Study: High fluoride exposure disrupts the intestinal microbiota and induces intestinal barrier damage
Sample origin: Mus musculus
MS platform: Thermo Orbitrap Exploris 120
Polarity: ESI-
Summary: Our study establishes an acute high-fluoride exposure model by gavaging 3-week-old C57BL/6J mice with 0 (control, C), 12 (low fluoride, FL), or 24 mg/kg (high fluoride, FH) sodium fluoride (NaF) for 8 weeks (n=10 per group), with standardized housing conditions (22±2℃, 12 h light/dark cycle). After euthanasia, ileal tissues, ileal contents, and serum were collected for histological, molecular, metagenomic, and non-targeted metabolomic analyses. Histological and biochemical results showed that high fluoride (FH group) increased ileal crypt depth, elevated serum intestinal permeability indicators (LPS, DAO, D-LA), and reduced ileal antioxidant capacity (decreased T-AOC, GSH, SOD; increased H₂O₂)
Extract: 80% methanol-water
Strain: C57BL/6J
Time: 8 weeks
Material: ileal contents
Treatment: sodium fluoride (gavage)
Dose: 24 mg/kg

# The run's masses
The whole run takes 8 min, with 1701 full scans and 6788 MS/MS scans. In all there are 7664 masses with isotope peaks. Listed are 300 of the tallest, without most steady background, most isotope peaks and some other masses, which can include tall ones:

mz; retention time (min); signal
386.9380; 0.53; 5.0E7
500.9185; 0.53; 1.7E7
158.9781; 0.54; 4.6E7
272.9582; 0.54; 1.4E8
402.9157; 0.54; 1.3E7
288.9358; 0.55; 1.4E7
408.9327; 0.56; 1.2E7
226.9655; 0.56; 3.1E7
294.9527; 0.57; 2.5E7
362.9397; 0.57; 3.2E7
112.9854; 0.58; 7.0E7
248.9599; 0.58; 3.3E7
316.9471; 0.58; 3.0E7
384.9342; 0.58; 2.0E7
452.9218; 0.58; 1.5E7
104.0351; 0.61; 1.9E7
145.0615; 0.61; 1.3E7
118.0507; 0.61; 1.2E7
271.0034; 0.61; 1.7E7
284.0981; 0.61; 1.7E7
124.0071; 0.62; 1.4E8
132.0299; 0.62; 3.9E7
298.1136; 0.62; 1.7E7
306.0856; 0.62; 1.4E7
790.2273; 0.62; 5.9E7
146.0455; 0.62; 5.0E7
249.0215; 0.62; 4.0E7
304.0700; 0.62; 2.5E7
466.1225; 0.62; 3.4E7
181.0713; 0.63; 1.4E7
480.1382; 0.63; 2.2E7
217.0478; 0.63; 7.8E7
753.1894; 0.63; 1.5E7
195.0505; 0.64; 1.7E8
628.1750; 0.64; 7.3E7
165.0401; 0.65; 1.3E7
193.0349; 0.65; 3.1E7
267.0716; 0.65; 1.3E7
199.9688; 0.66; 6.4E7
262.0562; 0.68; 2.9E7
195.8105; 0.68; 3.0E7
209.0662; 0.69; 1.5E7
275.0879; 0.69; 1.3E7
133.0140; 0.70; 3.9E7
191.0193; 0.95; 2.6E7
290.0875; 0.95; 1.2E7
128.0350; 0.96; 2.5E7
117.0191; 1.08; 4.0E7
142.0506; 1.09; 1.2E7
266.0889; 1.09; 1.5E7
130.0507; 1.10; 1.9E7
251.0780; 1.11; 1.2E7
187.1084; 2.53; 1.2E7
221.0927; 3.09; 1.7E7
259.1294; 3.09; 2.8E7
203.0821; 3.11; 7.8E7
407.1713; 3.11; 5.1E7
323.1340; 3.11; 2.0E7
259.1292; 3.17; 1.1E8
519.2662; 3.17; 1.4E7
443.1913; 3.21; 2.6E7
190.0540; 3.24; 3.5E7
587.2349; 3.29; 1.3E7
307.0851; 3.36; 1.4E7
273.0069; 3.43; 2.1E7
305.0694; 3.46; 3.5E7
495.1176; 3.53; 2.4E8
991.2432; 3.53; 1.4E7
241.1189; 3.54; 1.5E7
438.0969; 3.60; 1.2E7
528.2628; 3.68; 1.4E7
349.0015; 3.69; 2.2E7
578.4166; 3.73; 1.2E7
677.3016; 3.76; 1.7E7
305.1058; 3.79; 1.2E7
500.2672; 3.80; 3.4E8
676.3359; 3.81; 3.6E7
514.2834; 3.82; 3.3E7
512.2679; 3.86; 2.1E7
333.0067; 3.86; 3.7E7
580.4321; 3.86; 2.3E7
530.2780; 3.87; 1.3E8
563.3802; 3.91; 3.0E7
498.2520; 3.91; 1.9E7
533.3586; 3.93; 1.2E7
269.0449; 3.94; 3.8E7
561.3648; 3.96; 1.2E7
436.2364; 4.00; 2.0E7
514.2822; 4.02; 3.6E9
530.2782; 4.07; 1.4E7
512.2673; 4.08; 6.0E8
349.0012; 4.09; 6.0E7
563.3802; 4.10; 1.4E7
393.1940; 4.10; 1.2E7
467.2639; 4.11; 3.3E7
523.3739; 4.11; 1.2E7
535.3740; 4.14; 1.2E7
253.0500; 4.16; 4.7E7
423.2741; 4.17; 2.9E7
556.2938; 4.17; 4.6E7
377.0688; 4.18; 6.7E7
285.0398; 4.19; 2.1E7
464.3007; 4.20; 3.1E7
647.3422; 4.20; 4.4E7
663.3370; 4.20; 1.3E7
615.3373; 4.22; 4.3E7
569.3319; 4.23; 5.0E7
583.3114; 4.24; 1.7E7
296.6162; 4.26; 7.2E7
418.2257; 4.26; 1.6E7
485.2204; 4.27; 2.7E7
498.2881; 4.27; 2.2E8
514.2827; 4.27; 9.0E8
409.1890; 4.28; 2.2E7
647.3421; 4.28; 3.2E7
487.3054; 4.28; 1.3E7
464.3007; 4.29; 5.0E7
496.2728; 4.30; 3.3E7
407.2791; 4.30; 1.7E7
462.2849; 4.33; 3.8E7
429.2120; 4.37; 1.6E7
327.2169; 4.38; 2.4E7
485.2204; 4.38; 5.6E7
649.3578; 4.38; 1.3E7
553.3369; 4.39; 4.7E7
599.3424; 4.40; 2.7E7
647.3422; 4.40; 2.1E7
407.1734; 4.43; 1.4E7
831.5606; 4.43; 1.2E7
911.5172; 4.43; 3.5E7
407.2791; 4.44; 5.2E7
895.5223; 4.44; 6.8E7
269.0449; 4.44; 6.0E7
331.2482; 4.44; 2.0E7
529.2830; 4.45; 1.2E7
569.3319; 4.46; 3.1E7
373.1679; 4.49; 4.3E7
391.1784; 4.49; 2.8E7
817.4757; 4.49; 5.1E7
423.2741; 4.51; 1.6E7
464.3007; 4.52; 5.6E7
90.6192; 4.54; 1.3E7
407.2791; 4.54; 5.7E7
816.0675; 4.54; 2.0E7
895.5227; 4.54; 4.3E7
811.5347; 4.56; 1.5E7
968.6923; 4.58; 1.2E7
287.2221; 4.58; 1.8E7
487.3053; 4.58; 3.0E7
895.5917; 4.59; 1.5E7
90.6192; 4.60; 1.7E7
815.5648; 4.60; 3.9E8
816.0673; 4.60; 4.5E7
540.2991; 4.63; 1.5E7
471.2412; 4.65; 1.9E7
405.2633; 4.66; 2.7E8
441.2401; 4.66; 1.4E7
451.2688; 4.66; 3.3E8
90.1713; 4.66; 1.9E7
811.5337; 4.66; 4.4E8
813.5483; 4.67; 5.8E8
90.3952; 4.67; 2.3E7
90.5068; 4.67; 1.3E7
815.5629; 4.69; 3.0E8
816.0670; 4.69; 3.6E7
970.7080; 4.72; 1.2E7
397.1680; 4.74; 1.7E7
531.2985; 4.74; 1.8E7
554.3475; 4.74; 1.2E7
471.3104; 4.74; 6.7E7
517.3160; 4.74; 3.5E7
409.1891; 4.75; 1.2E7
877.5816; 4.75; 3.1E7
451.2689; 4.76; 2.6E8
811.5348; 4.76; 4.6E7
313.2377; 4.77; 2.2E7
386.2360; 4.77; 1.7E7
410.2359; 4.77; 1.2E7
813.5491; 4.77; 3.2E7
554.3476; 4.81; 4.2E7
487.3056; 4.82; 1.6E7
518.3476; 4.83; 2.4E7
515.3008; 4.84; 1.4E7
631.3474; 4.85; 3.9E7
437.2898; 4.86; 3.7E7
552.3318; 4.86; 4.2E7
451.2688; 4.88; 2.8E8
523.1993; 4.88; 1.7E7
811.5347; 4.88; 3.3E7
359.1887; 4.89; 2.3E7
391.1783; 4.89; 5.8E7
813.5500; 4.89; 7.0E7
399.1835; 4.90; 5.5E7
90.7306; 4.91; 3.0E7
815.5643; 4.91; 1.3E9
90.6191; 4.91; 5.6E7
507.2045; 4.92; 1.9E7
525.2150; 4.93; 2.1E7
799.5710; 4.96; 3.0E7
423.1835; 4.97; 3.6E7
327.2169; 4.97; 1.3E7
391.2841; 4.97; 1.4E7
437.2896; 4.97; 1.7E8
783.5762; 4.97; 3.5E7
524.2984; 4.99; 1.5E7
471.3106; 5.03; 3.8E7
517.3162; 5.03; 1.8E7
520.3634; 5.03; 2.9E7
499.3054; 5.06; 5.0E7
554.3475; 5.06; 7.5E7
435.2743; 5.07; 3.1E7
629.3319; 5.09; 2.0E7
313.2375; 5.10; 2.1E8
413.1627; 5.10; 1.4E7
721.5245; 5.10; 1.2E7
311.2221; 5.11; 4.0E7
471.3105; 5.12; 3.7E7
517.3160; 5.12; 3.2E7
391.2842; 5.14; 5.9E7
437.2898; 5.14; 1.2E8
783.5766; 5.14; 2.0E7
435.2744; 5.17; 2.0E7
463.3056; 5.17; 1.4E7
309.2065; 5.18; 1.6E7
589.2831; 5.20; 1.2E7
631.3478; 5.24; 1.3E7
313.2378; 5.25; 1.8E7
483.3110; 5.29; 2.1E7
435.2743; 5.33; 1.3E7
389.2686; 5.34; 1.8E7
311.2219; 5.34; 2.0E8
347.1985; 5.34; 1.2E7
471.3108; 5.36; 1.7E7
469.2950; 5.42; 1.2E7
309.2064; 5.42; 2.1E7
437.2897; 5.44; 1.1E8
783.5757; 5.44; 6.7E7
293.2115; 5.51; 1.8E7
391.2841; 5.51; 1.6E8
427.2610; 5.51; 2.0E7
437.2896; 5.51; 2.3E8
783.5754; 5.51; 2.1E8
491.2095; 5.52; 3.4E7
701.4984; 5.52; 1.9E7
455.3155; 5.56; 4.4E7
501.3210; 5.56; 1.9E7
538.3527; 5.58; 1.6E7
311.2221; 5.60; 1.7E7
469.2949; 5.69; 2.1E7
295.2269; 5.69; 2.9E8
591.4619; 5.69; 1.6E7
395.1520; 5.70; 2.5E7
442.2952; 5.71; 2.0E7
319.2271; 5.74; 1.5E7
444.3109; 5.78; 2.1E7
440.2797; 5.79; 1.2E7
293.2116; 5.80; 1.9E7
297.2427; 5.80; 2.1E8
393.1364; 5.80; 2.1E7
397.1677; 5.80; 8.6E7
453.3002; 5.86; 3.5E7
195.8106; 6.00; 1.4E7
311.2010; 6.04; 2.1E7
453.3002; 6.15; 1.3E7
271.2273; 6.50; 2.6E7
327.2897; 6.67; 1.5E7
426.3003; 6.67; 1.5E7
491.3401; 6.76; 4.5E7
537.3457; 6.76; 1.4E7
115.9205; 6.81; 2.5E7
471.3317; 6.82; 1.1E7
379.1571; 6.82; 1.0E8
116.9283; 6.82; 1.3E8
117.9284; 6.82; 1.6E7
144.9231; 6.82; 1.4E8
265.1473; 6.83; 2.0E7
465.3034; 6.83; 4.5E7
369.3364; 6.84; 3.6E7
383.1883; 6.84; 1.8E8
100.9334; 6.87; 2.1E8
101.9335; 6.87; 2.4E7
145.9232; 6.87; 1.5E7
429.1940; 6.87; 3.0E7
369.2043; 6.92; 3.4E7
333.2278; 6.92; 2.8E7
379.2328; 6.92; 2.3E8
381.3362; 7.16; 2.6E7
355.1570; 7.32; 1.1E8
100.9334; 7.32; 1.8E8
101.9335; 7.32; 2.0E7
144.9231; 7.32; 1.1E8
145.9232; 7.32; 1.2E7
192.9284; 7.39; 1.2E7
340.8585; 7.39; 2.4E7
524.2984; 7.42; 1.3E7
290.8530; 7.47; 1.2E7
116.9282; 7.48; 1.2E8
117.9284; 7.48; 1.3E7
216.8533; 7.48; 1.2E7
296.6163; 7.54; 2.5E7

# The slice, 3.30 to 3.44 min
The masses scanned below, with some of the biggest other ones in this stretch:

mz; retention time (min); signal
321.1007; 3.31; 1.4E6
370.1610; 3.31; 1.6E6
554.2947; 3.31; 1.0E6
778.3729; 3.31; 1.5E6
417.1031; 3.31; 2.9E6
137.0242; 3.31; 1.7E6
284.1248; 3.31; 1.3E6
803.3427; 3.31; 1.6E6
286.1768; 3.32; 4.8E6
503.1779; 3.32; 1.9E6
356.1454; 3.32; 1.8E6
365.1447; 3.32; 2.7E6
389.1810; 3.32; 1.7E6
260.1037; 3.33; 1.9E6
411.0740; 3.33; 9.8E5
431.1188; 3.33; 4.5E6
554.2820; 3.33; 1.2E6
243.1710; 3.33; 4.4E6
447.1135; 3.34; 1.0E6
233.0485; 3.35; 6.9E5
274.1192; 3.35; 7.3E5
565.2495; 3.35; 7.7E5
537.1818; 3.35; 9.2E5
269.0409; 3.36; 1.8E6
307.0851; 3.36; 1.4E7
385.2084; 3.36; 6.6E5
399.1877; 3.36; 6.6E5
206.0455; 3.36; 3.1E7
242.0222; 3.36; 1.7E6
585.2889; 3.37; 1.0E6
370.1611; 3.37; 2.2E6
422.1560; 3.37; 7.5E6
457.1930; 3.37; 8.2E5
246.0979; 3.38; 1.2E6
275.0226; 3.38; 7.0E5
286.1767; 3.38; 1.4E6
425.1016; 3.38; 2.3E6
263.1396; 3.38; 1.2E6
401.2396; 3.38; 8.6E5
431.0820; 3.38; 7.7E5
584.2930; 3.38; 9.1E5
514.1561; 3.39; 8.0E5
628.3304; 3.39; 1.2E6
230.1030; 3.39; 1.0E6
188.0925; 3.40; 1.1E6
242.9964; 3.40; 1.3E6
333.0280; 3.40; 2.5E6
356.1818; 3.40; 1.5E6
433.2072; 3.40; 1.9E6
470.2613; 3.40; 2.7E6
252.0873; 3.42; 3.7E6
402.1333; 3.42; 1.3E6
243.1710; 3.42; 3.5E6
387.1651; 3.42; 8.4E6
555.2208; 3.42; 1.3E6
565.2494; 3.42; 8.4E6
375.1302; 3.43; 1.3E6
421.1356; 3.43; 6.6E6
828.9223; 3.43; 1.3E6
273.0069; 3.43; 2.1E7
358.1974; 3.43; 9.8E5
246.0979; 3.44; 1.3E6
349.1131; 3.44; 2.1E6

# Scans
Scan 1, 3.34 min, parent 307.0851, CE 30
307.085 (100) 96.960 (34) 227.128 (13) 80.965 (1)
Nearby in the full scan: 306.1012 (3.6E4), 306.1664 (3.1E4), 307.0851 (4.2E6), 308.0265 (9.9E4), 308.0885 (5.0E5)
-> Likely formula C12H20O7S ([M-H]-, ion C12H19O7S-). Estimated probability 1.00.
Peak formulas, by exact mass:
307.085 precursor
227.128 C12H19O4-
96.960 HO4S-

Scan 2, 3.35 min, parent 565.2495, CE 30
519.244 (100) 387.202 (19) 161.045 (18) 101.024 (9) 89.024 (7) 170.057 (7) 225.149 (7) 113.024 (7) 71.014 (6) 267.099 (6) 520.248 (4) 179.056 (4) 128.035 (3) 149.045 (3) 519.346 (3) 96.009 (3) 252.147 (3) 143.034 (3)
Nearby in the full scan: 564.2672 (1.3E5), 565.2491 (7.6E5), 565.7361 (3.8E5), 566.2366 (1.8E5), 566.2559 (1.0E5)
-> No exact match. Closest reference: 2-Cyclohexen-1-one, 3,5,5-trimethyl-4-[3-[(6-O-beta-D-xylopyranosyl-beta-D-glucopyranosyl)oxy]butyl]-, CC1=C(CCC(C)OC2OC(COC3OCC(O)C(O)C3O)C(O)C(O)C2O)C(C)(C)CC(=O)C1 ([M+HCOO]- 549.2553), shifted by +15.9949 (+O). Ion C25H41O14-, neutral C24H40O12. The link is tentative.
Peak formulas, by exact mass:
519.244 C24H39O12-
387.202 C19H31O8-
225.149 C13H21O3-
179.056 C6H11O6-
161.045 C6H9O5-
149.045 C5H9O5-
113.024 C5H5O3-
101.024 C4H5O3-
89.024 C3H5O3-

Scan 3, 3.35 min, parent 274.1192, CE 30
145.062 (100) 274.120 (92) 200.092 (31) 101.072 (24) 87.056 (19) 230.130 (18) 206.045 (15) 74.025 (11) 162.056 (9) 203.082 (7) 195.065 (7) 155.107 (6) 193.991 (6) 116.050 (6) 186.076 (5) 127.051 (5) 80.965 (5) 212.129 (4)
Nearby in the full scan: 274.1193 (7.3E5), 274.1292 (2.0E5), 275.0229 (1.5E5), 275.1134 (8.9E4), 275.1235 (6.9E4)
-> Likely formula C14H17N3O3 ([M-H]-, ion C14H16N3O3-). Estimated probability 0.78. Class: Carboxylic acids and derivatives.
Structure candidates for C14H17N3O3 [M-H]-, most likely first:
Alanyl-tryptophan, CC(N)C(=O)NC(Cc1c[nH]c2ccccc12)C(=O)O: 44%
CNCC(=O)NC(Cc1c[nH]c2ccccc12)C(=O)O: 8%
tryptophylalanine, CC(NC(=O)C(N)Cc1c[nH]c2ccccc12)C(=O)O: 4%
none of these: 44%
Peak formulas, by exact mass:
274.120 precursor
230.130 C13H16N3O-
203.082 C11H11N2O2-
162.056 C9H8NO2-
145.062 C5H9N2O3-
127.051 C5H7N2O2-
116.050 C8H6N-
101.072 C4H9N2O-
87.056 C3H7N2O-
74.025 C2H4NO2-

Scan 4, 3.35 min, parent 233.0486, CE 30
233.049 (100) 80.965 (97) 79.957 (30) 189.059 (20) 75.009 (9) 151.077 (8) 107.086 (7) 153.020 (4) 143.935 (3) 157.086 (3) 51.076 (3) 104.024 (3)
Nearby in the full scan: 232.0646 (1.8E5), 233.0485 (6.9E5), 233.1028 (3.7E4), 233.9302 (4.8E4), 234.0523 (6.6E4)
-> Likely formula C9H14O5S ([M-H]-, ion C9H13O5S-). Estimated probability 0.84.
Peak formulas, by exact mass:
233.049 precursor
189.059 C8H13O3S-
153.020 C7H5O4-
151.077 C9H11O2-
107.086 C8H11-
80.965 HO3S-
75.009 C2H3O3-

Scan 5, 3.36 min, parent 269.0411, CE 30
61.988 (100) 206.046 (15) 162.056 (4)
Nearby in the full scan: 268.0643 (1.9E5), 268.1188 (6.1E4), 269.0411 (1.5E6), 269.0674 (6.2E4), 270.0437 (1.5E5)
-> Composition C10H9N2O7-; not identified further. Estimated probability 0.98.

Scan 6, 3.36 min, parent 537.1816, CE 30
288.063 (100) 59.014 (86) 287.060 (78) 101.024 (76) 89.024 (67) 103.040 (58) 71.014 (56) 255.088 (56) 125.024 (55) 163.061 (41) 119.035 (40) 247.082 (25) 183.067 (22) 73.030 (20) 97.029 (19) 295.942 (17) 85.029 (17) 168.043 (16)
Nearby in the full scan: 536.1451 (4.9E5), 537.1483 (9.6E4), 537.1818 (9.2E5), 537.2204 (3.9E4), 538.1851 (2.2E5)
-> Tentatively COc1cc(OC2OC(COC3OC(C)C(O)C(O)C3O)C(O)C(O)C2O)cc(OC)c1OC or a related isomer (C21H32O13, [M+HCOO]-). Estimated probability 0.51. Class: Organooxygen compounds.
Structure candidates for C21H32O13 [M+HCOO]-, most likely first:
COc1cc(OC2OC(COC3OC(C)C(O)C(O)C3O)C(O)C(O)C2O)cc(OC)c1OC: 18%
none of these: 82%
Peak formulas, by exact mass:
288.063 C15H12O6-•
247.082 C10H15O7-
183.067 C9H11O4-
168.043 C8H8O4-•
163.061 C6H11O5-
125.024 C6H5O3-
119.035 C4H7O4-
103.040 C4H7O3-
101.024 C4H5O3-
97.029 C5H5O2-
89.024 C3H5O3-
85.029 C4H5O2-
73.030 C3H5O2-
71.014 C3H3O2-
59.014 C2H3O2-

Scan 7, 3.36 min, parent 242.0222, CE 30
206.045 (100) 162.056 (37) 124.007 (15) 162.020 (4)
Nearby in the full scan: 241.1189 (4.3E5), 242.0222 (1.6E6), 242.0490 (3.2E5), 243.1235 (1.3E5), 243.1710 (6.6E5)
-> Composition C10H9ClNO4-; not identified further. Estimated probability 0.99.
Peak formulas, by exact mass:
206.045 C10H8NO4-
162.056 C9H8NO2-

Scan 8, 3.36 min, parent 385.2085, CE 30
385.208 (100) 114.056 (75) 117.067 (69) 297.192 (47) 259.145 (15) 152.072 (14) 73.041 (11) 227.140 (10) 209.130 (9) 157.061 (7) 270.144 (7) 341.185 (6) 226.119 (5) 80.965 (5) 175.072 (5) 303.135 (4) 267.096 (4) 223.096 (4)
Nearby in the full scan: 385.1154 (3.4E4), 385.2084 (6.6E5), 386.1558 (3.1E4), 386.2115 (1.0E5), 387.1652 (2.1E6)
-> Tentative composition C17H29N4O6-. Estimated probability 0.61.
Peak formulas, by exact mass:
385.208 precursor
297.192 C14H25N4O3-
259.145 C15H19N2O2-
227.140 C11H19N2O3-
226.119 C10H16N3O3-
209.130 C11H17N2O2-
175.072 C6H11N2O4-
157.061 C6H9N2O3-
152.072 C8H10NO2-
117.067 C4H9N2O2-
114.056 C5H8NO2-
73.041 C2H5N2O-

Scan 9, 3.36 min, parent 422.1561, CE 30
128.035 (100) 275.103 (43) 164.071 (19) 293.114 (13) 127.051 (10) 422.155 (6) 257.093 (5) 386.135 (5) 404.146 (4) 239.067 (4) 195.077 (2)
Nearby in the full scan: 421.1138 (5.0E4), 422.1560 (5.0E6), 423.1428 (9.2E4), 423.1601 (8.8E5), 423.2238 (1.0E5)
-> Likely formula C19H25N3O8 ([M-H]-, ion C19H24N3O8-). Estimated probability 1.00. Class: Carboxylic acids and derivatives.
Structure candidates for C19H25N3O8 [M-H]-, most likely first:
Glu-Glu-Phe, NC(CCC(=O)O)C(=O)NC(CCC(=O)O)C(=O)NC(Cc1ccccc1)C(=O)O: 23%
NC(CCC(=O)NC(CCC(=O)O)C(=O)NC(Cc1ccccc1)C(=O)O)C(=O)O (in silico): 6%
none of these: 71%
Peak formulas, by exact mass:
422.155 precursor
386.135 C19H20N3O6-
293.114 C14H17N2O5-
275.103 C14H15N2O4-
257.093 C14H13N2O3-
164.071 C9H10NO2-
128.035 C5H6NO3-
127.051 C5H7N2O2-

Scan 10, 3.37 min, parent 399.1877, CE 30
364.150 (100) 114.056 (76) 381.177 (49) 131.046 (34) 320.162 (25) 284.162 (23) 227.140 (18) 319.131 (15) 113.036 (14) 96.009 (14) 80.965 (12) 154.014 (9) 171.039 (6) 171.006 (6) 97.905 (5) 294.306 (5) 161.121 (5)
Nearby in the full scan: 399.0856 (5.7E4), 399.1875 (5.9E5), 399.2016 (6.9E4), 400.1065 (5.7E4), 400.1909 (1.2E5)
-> Likely formula C17H28N4O7 ([M-H]-, ion C17H27N4O7-). Estimated probability 1.00. Class: Polypeptides.
Structure candidates for C17H28N4O7 [M-H]-, most likely first:
CCC(C)C(NC(=O)CNC(=O)C(N)CC(=O)O)C(=O)N1CCCC1C(=O)O (in silico): 9%
CC(C)CC(NC(=O)CNC(=O)C(N)CC(=O)O)C(=O)N1CCCC1C(=O)O (in silico): 7%
none of these: 84%
Peak formulas, by exact mass:
381.177 C17H25N4O6-
364.150 C17H22N3O6-
320.162 C16H22N3O4-
284.162 C13H22N3O4-
227.140 C11H19N2O3-
154.014 C6H4NO4-
131.046 C4H7N2O3-
114.056 C5H8NO2-
113.036 C4H5N2O2-
96.009 C4H2NO2-

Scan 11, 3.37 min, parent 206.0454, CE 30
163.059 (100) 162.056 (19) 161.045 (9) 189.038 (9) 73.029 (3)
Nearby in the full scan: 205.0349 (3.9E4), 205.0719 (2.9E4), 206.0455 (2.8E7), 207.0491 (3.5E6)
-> Comes out with scan 7, and the two masses fit one molecule, C10H9NO4, as [M+Cl]- there and [M-H]- here. Going by this scan only: Neutral losses: CO2 to 162.056.

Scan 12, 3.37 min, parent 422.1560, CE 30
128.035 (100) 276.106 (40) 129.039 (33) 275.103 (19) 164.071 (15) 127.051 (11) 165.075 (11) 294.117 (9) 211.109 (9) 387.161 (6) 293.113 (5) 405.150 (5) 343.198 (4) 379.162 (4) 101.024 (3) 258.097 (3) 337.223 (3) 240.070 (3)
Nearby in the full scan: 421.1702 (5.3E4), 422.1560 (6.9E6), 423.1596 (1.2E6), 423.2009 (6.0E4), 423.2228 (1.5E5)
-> Likely formula C19H25N3O8 ([M-H]-, ion C19H24N3O8-). Estimated probability 0.83. Class: Carboxylic acids and derivatives.
Structure candidates for C19H25N3O8 [M-H]-, most likely first:
NC(CCC(=O)NC(CCC(=O)O)C(=O)NC(Cc1ccccc1)C(=O)O)C(=O)O (in silico): 5%
NC(CCC(=O)NC(Cc1ccccc1)C(=O)O)C(=O)NC(CCC(=O)O)C(=O)O (in silico): 4%
NC(CCC(=O)O)C(=O)NC(CCC(=O)NC(Cc1ccccc1)C(=O)O)C(=O)O: 4%
none of these: 87%
Peak formulas, by exact mass:
275.103 C14H15N2O4-
211.109 C10H15N2O3-
164.071 C9H10NO2-
128.035 C5H6NO3-
127.051 C5H7N2O2-

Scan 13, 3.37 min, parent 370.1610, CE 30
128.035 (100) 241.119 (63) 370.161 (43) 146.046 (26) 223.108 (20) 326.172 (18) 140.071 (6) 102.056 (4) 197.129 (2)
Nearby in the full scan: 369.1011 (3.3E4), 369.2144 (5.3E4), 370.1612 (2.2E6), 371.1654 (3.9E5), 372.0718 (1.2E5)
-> Composition C16H24N3O7-; not identified further. Estimated probability 1.00. Class: Polypeptides.
Peak formulas, by exact mass:
370.161 precursor
326.172 C15H24N3O5-
241.119 C11H17N2O4-
223.108 C11H15N2O3-
146.046 C5H8NO4-
140.071 C7H10NO2-
128.035 C5H6NO3-
102.056 C4H8NO2-

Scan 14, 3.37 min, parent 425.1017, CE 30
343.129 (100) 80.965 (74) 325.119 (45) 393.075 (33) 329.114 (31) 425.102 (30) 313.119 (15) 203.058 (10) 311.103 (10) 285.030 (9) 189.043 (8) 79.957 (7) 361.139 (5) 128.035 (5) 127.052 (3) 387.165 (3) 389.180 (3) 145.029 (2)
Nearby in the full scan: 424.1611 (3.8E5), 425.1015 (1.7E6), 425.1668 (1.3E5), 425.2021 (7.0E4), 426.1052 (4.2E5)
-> Likely formula C18H22N2O8S ([M-H]-, ion C18H21N2O8S-). Estimated probability 0.95.
Peak formulas, by exact mass:
425.102 precursor
393.075 C17H17N2O7S-
361.139 C18H21N2O6-
343.129 C18H19N2O5-
329.114 C17H17N2O5-
325.119 C18H17N2O4-
313.119 C17H17N2O4-
311.103 C17H15N2O4-
203.058 C11H9NO3-•
128.035 C5H6NO3-
80.965 HO3S-

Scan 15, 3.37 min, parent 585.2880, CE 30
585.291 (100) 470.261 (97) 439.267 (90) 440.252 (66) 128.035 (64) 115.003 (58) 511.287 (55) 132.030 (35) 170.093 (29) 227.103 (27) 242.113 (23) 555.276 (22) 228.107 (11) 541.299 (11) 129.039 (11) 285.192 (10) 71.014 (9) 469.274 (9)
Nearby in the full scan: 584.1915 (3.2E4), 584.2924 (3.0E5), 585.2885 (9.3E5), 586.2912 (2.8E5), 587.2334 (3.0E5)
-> Neutral losses: CO2 to 541.299, C2H2O3 to 511.287. Fragments with one fitting formula: 170.093 C7H12N3O2-, 128.035 C5H6NO3-, 115.003 C4H3O4-, 71.014 C3H3O2-. Candidate ion formulas, none certain: C25H41N6O10-, score 0.18.

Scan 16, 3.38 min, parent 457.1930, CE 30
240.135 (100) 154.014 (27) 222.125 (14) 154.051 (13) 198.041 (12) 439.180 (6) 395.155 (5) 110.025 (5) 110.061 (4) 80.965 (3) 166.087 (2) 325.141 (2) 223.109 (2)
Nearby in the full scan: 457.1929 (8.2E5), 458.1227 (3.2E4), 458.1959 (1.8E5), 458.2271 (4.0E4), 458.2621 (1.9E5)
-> Tentative composition C19H29N4O9-. Estimated probability 0.79.
Peak formulas, by exact mass:
395.155 C17H23N4O7-
240.135 C11H18N3O3-
222.125 C11H16N3O2-
198.041 C8H8NO5-
154.051 C7H8NO3-
154.014 C6H4NO4-
110.025 C5H4NO2-

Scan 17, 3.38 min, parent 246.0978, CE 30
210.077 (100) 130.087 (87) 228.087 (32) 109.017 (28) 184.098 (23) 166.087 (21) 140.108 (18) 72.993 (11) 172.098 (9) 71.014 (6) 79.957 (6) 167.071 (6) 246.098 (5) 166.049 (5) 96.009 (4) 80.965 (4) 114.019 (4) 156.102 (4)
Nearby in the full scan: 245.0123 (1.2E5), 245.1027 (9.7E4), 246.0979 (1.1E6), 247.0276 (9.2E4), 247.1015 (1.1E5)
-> Likely formula C10H17NO6 ([M-H]-, ion C10H16NO6-). Estimated probability 0.99. Class: Carboxylic acids and derivatives.
Structure candidates for C10H17NO6 [M-H]-, most likely first:
CCC(C)C(NC(=O)CC(O)C(=O)O)C(=O)O: 23%
CCC(C)C(NC(=O)C(O)CC(=O)O)C(=O)O (in silico): 5%
none of these: 72%
Peak formulas, by exact mass:
246.098 precursor
228.087 C10H14NO5-
210.077 C10H12NO4-
184.098 C9H14NO3-
172.098 C8H14NO3-
167.071 C9H11O3-
166.087 C9H12NO2-
140.108 C8H14NO-
130.087 C6H12NO2-
109.017 C5H3NO2-•
96.009 C4H2NO2-
72.993 C2HO3-
71.014 C3H3O2-

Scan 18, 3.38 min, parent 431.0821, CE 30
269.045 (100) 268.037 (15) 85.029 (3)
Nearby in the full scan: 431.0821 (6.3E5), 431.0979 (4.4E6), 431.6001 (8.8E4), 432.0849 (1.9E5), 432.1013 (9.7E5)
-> Candidate ion formulas, none certain: C17H19O13-, score 0.95. The first would be C17H20O13 as [M-H]-. The spectrum may be mixed.

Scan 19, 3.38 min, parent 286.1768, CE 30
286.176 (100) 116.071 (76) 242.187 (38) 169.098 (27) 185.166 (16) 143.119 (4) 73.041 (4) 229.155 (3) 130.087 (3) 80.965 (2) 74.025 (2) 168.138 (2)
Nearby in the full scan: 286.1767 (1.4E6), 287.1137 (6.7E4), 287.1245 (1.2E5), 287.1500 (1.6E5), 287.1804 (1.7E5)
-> Composition C13H24N3O4-; not identified further. Estimated probability 1.00. Class: Polypeptides.
Peak formulas, by exact mass:
286.176 precursor
242.187 C12H24N3O2-
229.155 C11H21N2O3-
185.166 C10H21N2O-
169.098 C8H13N2O2-
143.119 C7H15N2O-
116.071 C5H10NO2-
73.041 C2H5N2O-

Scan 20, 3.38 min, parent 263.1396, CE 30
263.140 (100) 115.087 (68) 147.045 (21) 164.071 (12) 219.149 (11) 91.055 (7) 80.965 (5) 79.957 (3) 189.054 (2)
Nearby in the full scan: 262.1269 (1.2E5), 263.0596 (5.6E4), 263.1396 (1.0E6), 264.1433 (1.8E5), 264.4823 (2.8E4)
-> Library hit: Valylphenylalanine; C14H20N2O3; [M-H]-; CC(C)C(N)C(=O)NC(Cc1ccccc1)C(=O)O. Compound class: Carboxylic acids and derivatives.
Peak formulas, by exact mass:
263.140 precursor
219.149 C13H19N2O-
164.071 C9H10NO2-
147.045 C9H7O2-
115.087 C5H11N2O-
91.055 C7H7-

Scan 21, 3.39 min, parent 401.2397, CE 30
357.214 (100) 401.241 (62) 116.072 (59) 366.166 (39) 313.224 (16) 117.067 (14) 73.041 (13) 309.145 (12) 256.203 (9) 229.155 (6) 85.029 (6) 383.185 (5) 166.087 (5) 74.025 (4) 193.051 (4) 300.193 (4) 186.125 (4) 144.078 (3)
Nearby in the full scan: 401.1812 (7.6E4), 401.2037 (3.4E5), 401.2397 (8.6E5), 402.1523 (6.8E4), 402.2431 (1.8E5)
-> Tentative composition C18H33N4O6-. Estimated probability 0.83.
Peak formulas, by exact mass:
401.241 precursor
357.214 C16H29N4O5-
313.224 C15H29N4O3-
309.145 C15H21N2O5-
256.203 C13H26N3O2-
229.155 C11H21N2O3-
166.087 C9H12NO2-
117.067 C4H9N2O2-
116.072 C5H10NO2-
85.029 C4H5O2-
74.025 C2H4NO2-
73.041 C2H5N2O-

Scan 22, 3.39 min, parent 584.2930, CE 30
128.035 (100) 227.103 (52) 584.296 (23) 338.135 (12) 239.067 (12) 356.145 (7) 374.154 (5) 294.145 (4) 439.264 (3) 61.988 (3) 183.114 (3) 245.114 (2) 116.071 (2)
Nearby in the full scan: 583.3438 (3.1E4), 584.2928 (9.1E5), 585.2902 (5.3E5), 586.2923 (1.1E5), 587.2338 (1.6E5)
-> Tentative composition C26H42N5O10-. Estimated probability 0.59.
Peak formulas, by exact mass:
584.296 precursor
356.145 C15H22N3O7-
338.135 C15H20N3O6-
294.145 C14H20N3O4-
239.067 C10H11N2O5-
227.103 C10H15N2O4-
128.035 C5H6NO3-

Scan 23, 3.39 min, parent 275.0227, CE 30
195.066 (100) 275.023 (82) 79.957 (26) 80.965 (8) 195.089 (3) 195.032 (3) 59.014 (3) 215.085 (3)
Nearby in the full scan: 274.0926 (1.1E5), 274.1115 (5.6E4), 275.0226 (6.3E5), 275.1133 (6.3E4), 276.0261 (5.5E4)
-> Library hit: Dihydro-ferulic acid sulfate; C10H12O7S; [M-H]-; COc1cc(CCC(=O)O)ccc1OS(=O)(=O)O. Compound class: Phenylpropanoids and polyketides > Phenylpropanoic acids.
Peak formulas, by exact mass:
275.023 precursor
195.066 C10H11O4-
80.965 HO3S-
59.014 C2H3O2- acetate or sugar cross-ring ion

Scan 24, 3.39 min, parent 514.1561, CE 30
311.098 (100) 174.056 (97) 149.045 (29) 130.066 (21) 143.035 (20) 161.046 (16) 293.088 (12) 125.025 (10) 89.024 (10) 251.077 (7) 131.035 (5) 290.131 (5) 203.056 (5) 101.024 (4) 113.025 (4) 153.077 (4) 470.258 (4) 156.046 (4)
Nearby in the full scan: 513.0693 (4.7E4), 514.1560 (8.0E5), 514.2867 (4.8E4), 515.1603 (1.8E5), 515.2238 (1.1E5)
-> Composition C22H28NO13-; not identified further. Estimated probability 0.94. Class: Indoles and derivatives.
Peak formulas, by exact mass:
311.098 C11H19O10-
293.088 C11H17O9-
251.077 C9H15O8-
203.056 C8H11O6-
174.056 C10H8NO2-
161.046 C6H9O5-
153.077 C5H13O5-
149.045 C5H9O5-
143.035 C6H7O4-
131.035 C5H7O4-
130.066 C9H8N-
125.025 C6H5O3-
113.025 C5H5O3-
101.024 C4H5O3-
89.024 C3H5O3-

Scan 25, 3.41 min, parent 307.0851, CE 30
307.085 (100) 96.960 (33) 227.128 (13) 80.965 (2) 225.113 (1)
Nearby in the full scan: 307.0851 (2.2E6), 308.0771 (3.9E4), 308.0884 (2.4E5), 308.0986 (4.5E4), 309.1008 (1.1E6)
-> Likely formula C12H20O7S ([M-H]-, ion C12H19O7S-). Estimated probability 1.00.
Peak formulas, by exact mass:
307.085 precursor
227.128 C12H19O4-
96.960 HO4S-
80.965 HO3S-

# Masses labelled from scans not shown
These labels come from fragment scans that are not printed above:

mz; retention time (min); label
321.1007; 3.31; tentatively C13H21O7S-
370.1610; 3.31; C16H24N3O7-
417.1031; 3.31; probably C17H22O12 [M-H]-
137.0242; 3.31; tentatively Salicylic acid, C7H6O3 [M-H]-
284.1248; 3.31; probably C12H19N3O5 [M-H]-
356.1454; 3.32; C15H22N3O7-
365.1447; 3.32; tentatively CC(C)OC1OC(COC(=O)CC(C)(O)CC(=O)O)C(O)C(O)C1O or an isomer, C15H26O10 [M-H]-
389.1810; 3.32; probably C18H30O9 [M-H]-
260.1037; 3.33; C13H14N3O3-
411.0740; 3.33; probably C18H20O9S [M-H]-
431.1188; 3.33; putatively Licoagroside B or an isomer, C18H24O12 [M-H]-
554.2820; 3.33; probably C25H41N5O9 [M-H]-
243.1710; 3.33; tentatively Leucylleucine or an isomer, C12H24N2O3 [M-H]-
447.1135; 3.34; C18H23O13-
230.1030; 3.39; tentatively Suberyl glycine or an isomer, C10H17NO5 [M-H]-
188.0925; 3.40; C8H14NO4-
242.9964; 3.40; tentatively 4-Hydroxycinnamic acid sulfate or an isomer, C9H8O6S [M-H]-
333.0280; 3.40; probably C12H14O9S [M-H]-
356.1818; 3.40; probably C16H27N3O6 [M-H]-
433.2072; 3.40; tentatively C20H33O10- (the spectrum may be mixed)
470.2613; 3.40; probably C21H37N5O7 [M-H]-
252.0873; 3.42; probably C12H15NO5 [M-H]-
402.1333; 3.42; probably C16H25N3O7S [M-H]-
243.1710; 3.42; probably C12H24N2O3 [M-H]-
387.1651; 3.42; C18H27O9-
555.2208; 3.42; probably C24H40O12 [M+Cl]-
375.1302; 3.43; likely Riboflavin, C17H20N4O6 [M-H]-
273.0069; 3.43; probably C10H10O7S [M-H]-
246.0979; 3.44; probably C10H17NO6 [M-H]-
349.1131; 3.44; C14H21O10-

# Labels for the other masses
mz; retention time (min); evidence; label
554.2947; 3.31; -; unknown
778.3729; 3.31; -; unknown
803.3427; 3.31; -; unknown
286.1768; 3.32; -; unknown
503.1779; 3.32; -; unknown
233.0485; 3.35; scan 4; probably C9H14O5S [M-H]-
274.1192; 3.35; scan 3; probably C14H17N3O3 [M-H]-
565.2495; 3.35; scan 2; probably C24H40O12 [M+HCOO]-
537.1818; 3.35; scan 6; tentatively COc1cc(OC2OC(COC3OC(C)C(O)C(O)C3O)C(O)C(O)C2O)cc(OC)c1OC or an isomer, C21H32O13 [M+HCOO]-
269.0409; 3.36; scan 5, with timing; probably [M+NO3]- of the molecule that gives 242.0222 (C10H9NO4)
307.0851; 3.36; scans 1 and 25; probably C12H20O7S [M-H]-
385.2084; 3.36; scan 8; tentatively C17H29N4O6-
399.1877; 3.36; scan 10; probably C17H28N4O7 [M-H]-
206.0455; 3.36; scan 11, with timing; probably [M-H]- of the molecule that gives 242.0222 (C10H9NO4)
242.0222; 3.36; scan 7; C10H9ClNO4-, which with 206.0455 and 269.0409 fits [M+Cl]- of C10H9NO4
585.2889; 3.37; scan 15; unknown
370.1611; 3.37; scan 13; C16H24N3O7-
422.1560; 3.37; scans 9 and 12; probably C19H25N3O8 [M-H]-
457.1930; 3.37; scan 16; tentatively C19H29N4O9-
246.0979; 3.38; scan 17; probably C10H17NO6 [M-H]-
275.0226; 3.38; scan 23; putatively Dihydro-ferulic acid sulfate, C10H12O7S [M-H]-
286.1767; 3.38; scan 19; C13H24N3O4-
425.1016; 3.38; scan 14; probably C18H22N2O8S [M-H]-
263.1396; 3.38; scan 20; putatively Valylphenylalanine, C14H20N2O3 [M-H]-
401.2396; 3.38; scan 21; tentatively C18H33N4O6-
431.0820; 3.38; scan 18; unknown
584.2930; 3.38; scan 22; tentatively C26H42N5O10-
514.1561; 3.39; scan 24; C22H28NO13-
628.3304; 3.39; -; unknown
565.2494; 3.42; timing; probably [M+HCOO]- of the molecule that gives 555.2208 (C24H40O12)
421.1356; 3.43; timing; probably [M+HCOO]- of the molecule that gives 375.1302 (likely Riboflavin)
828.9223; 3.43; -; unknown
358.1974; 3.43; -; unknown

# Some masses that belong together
- At 3.36 min, 3 masses probably come from one molecule, C10H9NO4: 242.0222 [M+Cl]-, 206.0455 [M-H]- and 269.0409 [M+NO3]-.
- At 3.42 min, 2 masses probably come from one molecule, C24H40O12: 555.2208 [M+Cl]- and 565.2494 [M+HCOO]-.
- At 3.43 min, 2 masses probably come from one molecule, likely Riboflavin (C17H20N4O6): 375.1302 [M-H]- and 421.1356 [M+HCOO]-.